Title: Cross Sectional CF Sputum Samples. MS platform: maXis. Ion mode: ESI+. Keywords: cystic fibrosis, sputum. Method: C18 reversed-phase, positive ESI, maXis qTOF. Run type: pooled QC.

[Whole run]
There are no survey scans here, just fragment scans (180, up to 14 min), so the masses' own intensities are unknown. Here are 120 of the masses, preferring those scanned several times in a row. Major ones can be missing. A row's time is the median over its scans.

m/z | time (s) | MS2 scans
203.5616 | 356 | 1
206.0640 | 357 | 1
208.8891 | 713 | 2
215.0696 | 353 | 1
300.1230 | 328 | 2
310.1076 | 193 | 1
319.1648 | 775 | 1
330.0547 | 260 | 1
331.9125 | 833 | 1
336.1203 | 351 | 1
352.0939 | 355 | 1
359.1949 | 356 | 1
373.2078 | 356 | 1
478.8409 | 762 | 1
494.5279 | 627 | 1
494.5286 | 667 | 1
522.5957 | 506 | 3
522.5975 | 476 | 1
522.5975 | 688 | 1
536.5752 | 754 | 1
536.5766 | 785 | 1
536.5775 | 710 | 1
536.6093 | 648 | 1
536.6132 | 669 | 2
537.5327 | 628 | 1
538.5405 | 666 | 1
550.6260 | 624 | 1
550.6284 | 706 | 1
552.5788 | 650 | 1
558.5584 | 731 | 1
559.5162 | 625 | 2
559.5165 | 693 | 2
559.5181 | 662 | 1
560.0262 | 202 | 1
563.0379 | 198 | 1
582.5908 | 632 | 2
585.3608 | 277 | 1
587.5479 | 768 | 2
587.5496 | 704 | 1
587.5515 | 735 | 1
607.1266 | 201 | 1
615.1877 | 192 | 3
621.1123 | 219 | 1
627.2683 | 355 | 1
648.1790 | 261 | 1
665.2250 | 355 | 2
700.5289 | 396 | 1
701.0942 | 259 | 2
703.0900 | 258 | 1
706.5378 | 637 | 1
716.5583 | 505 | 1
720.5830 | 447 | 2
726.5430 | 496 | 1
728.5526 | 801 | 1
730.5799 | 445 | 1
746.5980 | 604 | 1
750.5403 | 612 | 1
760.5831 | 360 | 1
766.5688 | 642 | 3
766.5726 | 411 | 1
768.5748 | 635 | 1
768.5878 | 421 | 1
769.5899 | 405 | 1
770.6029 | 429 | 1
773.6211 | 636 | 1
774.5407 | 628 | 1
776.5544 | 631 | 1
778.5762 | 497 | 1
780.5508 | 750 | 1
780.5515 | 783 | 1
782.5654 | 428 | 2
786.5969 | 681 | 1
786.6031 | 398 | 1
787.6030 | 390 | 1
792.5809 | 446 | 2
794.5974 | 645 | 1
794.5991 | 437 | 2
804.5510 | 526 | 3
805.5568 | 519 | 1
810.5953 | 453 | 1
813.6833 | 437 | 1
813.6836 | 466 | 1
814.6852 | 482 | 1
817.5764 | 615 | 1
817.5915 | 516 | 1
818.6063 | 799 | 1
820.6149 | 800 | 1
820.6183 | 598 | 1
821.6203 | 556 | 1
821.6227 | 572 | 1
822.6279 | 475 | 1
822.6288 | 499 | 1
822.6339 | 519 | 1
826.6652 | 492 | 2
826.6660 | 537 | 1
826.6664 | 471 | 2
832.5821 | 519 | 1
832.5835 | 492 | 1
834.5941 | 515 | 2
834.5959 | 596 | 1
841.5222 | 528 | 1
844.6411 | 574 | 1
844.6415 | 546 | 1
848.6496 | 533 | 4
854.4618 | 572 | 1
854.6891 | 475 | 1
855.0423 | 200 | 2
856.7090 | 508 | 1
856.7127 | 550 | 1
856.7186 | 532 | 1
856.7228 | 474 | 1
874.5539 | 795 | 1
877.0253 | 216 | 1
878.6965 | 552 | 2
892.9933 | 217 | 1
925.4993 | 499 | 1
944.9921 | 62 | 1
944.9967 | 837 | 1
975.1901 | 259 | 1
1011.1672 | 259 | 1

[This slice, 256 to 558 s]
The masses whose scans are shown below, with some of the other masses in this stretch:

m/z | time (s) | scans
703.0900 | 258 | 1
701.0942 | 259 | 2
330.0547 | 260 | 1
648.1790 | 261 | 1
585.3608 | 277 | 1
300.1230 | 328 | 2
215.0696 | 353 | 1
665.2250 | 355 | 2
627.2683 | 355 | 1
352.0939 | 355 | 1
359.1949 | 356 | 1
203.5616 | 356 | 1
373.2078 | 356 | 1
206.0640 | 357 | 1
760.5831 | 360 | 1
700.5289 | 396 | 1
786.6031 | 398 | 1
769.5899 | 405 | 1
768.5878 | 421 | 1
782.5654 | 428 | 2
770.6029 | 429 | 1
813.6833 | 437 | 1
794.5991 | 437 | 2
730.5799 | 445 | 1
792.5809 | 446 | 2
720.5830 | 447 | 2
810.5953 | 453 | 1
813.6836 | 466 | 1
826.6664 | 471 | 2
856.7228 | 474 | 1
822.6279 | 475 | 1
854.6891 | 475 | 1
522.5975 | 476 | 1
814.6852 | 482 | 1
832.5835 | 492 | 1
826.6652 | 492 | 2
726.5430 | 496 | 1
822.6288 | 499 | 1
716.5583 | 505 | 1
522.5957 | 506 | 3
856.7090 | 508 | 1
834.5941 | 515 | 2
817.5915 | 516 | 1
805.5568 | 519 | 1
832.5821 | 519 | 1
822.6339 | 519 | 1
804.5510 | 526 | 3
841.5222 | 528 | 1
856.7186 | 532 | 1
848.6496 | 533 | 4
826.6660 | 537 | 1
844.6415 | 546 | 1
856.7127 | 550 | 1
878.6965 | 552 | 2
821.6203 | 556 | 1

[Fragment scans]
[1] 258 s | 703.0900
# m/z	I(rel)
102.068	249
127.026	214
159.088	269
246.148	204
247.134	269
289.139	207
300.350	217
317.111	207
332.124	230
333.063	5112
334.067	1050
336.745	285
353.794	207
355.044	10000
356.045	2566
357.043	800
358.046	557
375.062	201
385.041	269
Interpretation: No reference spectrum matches. Ranked ion formulas (unconfirmed): C21H29N4O19P2+ 0.14.

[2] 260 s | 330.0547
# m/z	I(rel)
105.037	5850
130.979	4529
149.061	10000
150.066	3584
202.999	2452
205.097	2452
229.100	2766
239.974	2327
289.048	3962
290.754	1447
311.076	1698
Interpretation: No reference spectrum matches. Ranked ion formulas (unconfirmed): C15H12N3O4S+ 0.21.

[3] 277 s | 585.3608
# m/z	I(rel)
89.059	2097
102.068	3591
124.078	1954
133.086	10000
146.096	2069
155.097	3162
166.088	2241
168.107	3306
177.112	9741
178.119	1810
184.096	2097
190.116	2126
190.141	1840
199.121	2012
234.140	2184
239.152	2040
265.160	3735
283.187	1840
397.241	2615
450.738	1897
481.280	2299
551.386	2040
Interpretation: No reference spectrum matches. Formula: undetermined.

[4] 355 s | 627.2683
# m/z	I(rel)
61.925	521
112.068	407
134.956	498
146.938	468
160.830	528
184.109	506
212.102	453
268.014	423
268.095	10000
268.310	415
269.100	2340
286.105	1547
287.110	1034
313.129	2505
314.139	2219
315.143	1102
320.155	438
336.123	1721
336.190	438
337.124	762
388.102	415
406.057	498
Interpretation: Composition C36H39N2O8+; not identified further. This scan alone may not settle the call.
Peak formulas, by exact mass: 268.095 = C16H14NO3+; 286.105 = C13H18O7+•; 313.129 = C15H21O7+; 314.139 = C18H20NO4+; 336.123 = C20H18NO4+; 388.102 = C19H18NO8+; 406.057 = C21H12NO8+

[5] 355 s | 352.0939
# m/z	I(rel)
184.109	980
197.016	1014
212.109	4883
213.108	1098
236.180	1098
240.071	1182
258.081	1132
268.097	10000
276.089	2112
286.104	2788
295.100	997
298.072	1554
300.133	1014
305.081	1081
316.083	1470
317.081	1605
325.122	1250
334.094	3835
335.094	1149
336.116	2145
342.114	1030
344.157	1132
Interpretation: Tentatively Coumarin 314, CCOC(=O)c1cc2cc3c4c(c2oc1=O)CCCN4CCC3 (C18H19NO4, [M+K]+).

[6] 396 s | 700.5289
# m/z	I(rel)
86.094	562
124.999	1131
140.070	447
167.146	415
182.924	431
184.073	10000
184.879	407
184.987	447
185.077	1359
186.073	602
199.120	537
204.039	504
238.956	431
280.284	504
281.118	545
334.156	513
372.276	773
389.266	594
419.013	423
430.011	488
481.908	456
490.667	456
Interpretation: Tentative composition C39H75NO7P+. Class: Glycerophospholipids.
Peak formulas, by exact mass: 124.999 = C2H6O4P+; 140.070 = C7H10NO2+; 281.118 = C18H17O3+; 334.156 = C18H25NO3P+

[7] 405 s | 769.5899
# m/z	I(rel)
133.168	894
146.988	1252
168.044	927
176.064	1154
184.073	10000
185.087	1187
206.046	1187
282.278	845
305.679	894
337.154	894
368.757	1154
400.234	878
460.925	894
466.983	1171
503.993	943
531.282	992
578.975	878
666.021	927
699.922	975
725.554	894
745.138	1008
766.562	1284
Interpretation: A weak lead: PC O-36:4, C44H82NO7P, [M+H]+. The selected precursor is its M+1 isotope peak.

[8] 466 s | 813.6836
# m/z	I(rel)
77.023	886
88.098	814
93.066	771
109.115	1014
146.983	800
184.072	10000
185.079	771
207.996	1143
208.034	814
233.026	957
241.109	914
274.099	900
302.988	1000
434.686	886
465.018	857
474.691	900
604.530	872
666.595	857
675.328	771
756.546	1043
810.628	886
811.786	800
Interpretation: Tentative composition C47H94N2O6P+.

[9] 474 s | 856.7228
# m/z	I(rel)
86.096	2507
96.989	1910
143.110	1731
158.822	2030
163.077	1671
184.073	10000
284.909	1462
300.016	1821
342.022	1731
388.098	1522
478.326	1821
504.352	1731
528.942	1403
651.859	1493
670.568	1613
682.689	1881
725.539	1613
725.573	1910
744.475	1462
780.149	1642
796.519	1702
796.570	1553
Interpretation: Tentative composition C49H99N3O6P+. Another ion of the same compound would help confirm this.

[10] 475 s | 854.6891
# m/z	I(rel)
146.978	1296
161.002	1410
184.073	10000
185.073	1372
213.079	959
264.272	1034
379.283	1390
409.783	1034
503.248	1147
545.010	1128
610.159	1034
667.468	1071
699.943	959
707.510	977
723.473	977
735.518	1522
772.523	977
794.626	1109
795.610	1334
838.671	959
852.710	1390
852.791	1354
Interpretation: A weak lead: PC O-42:4, C50H94NO7P, [M+H]+. The selected precursor is its M+2 isotope peak.

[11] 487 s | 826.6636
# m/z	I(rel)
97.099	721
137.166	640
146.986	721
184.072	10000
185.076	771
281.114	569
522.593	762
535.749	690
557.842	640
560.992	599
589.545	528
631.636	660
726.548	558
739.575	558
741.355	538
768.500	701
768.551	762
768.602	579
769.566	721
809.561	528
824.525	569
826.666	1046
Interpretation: Probably PC O-40:3, C48H92NO7P, as [M+H]+. This scan alone may not settle the call.
Peak formulas, by exact mass: 281.114 = C11H22O6P+; 631.636 = C43H83O2+; 726.548 = C41H77NO7P+; 826.666 = C48H93NO7P+ (precursor)

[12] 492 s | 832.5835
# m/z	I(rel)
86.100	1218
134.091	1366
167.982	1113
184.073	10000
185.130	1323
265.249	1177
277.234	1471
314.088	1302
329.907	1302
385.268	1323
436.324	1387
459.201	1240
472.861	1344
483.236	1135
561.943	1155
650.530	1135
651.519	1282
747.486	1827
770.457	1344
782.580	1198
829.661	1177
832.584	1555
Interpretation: Probably PC 40:7, C48H82NO8P, as [M+H]+.

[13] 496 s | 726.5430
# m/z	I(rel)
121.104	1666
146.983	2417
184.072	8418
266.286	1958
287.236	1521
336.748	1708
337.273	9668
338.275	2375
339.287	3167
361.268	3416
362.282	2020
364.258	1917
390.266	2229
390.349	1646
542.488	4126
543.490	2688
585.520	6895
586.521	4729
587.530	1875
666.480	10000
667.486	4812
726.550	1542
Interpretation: Tentative composition C41H77NO7P+.

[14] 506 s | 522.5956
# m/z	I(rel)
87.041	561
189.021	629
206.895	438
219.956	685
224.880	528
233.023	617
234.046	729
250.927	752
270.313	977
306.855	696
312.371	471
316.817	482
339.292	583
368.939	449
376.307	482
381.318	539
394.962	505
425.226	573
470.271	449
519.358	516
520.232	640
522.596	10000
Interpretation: Tentative composition C36H76N+.

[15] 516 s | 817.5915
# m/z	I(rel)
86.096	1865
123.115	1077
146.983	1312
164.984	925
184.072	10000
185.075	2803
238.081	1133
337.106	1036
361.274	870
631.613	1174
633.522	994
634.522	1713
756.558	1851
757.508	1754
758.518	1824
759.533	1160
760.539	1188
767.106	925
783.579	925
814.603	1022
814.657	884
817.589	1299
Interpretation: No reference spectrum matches. Formula: undetermined. Mass differences fit C3H9N to 758.518.

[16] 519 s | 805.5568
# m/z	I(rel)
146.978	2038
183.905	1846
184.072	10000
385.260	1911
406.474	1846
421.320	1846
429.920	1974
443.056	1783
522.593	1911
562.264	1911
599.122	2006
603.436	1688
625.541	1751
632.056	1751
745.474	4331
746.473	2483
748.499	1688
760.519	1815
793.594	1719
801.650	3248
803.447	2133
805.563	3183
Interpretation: Tentative composition C46H79NO8P+. The selected precursor is its M+1 isotope peak.

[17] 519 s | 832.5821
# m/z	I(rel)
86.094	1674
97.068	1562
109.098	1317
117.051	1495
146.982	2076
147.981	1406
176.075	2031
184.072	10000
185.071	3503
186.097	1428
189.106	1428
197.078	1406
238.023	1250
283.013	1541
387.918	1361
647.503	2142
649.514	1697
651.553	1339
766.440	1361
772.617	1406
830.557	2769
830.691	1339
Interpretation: Tentative composition C48H83NO8P+.

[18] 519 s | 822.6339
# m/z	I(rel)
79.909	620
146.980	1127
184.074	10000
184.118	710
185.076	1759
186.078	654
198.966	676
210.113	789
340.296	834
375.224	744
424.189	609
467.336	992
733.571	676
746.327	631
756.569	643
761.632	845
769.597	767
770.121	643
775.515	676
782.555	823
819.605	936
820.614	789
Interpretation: Probably PC O-40:5, C48H88NO7P, as [M+H]+.
Peak formulas, by exact mass: 210.113 = C11H16NO3+; 733.571 = C48H78O3P+; 756.569 = C46H79NO5P+

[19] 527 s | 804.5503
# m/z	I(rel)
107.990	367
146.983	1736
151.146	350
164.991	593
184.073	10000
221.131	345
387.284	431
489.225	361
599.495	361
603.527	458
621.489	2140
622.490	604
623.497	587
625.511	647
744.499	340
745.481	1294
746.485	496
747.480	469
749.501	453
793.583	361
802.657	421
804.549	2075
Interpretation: Ion C46H79NO8P+, likely [M+H]+ of C46H78NO8P; structure open. Class: Glycerophospholipids.
Peak formulas, by exact mass: 745.481 = C43H70O8P+; 804.549 = C46H79NO8P+ (precursor)

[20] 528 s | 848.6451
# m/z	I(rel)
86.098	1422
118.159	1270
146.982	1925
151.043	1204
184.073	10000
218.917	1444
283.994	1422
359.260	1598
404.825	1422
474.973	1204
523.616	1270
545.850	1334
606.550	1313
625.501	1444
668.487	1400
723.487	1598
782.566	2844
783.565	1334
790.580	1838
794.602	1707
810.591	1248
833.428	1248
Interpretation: Tentative composition C50H91NO7P+. This scan alone may not settle the call.

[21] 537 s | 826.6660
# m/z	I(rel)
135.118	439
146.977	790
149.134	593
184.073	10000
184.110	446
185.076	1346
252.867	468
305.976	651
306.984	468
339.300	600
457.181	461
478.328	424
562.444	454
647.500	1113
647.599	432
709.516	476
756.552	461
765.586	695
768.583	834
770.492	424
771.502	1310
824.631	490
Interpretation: A weak lead: PC O-40:3, C48H92NO7P, [M+H]+.
Peak formulas, by exact mass: 184.110 = C6H19NO3P+; 478.328 = C24H49NO6P+; 647.500 = C36H72O7P+; 647.599 = C42H79O4+

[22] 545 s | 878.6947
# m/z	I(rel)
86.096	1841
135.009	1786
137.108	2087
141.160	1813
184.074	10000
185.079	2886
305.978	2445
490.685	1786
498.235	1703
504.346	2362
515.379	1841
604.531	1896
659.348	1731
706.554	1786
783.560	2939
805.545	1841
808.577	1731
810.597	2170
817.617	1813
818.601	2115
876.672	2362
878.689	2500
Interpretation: Tentative composition C52H97NO7P+. This scan alone may not settle the call.

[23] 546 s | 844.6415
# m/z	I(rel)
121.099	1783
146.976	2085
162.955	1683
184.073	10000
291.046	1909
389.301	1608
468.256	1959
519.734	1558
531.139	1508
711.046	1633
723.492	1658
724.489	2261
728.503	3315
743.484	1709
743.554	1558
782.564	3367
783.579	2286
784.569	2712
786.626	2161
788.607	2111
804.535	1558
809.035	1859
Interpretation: Probably PS 41:0, C47H92NO10P, as [M+H-H2O]+.

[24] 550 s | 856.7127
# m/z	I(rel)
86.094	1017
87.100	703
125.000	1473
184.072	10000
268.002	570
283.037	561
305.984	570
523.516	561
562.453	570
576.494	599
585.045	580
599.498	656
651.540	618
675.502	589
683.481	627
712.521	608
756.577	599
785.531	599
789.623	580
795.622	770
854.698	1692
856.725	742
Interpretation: Tentative composition C50H99NO7P+. Class: Glycerophospholipids.
Peak formulas, by exact mass: 125.000 = C2H6O4P+; 856.725 = C50H99NO7P+ (precursor)

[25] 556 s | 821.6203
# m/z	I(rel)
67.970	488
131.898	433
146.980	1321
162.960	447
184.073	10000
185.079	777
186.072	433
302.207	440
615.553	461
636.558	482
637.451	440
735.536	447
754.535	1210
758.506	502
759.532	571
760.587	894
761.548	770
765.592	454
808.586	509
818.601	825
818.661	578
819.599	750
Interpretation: A weak lead: PC O-40:6, C48H86NO7P, [M+H]+. The selected precursor is its M+1 isotope peak.

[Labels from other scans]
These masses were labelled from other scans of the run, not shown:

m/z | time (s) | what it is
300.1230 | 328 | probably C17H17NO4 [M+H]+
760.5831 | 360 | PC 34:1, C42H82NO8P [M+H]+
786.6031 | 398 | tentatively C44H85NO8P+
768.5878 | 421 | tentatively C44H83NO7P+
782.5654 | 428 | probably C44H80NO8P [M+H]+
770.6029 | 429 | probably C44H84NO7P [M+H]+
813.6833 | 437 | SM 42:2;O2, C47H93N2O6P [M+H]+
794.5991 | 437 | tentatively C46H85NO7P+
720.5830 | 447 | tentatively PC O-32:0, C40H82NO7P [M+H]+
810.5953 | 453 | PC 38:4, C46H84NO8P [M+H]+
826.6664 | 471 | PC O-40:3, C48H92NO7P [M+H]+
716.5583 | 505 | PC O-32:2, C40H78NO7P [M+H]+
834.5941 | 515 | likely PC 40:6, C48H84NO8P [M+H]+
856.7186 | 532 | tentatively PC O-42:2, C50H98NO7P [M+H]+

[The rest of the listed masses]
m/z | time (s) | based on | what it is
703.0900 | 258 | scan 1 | unknown
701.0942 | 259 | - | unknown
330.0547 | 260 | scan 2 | unknown
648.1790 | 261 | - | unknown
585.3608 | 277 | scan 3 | unknown
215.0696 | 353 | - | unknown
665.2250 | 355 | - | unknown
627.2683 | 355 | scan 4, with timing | probably [2M+H]+ of the molecule that gives 352.0939 (tentatively Coumarin 314), usually a lab contaminant
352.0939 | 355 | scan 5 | tentatively Coumarin 314, C18H19NO4 [M+K]+, usually a lab contaminant
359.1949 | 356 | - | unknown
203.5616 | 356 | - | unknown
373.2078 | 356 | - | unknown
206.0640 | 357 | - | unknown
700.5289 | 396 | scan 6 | tentatively C39H75NO7P+
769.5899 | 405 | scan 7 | perhaps an isotope peak of C44H83NO7P+
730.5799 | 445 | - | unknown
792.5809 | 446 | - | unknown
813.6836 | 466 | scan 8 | tentatively C47H94N2O6P+
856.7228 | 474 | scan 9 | tentatively C49H99N3O6P+
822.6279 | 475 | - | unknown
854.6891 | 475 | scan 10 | perhaps an isotope peak of C50H95NO7P+
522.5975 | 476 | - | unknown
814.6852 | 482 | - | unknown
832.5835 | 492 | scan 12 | likely PC 40:7, C48H82NO8P [M+H]+
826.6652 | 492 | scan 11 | likely PC O-40:3, C48H92NO7P [M+H]+
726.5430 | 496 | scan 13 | tentatively C41H77NO7P+
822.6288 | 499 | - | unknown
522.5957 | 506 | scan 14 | tentatively C36H76N+
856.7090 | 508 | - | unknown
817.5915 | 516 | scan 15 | unknown
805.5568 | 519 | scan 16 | perhaps an isotope peak of C46H79NO8P+
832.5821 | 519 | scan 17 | tentatively C48H83NO8P+
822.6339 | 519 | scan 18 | likely PC O-40:5, C48H88NO7P [M+H]+
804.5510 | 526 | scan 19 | probably C46H78NO8P [M+H]+
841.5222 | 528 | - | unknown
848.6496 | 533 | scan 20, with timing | tentatively C50H91NO7P+, though it may just be [M+Na]+ of the molecule that gives 826.6660 (tentatively PC O-40:3)
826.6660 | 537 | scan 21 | tentatively PC O-40:3, C48H92NO7P [M+H]+
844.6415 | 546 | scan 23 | likely PS 41:0, C47H92NO10P [M+H-H2O]+
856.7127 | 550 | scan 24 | tentatively C50H99NO7P+
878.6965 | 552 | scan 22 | tentatively C52H97NO7P+
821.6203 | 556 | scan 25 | perhaps an isotope peak of C48H87NO7P+

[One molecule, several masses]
- At 355 s, 2 masses probably come from one molecule, tentatively Coumarin 314 (C18H19NO4), usually a lab contaminant: 352.0939 [M+K]+ and 627.2683 [2M+H]+.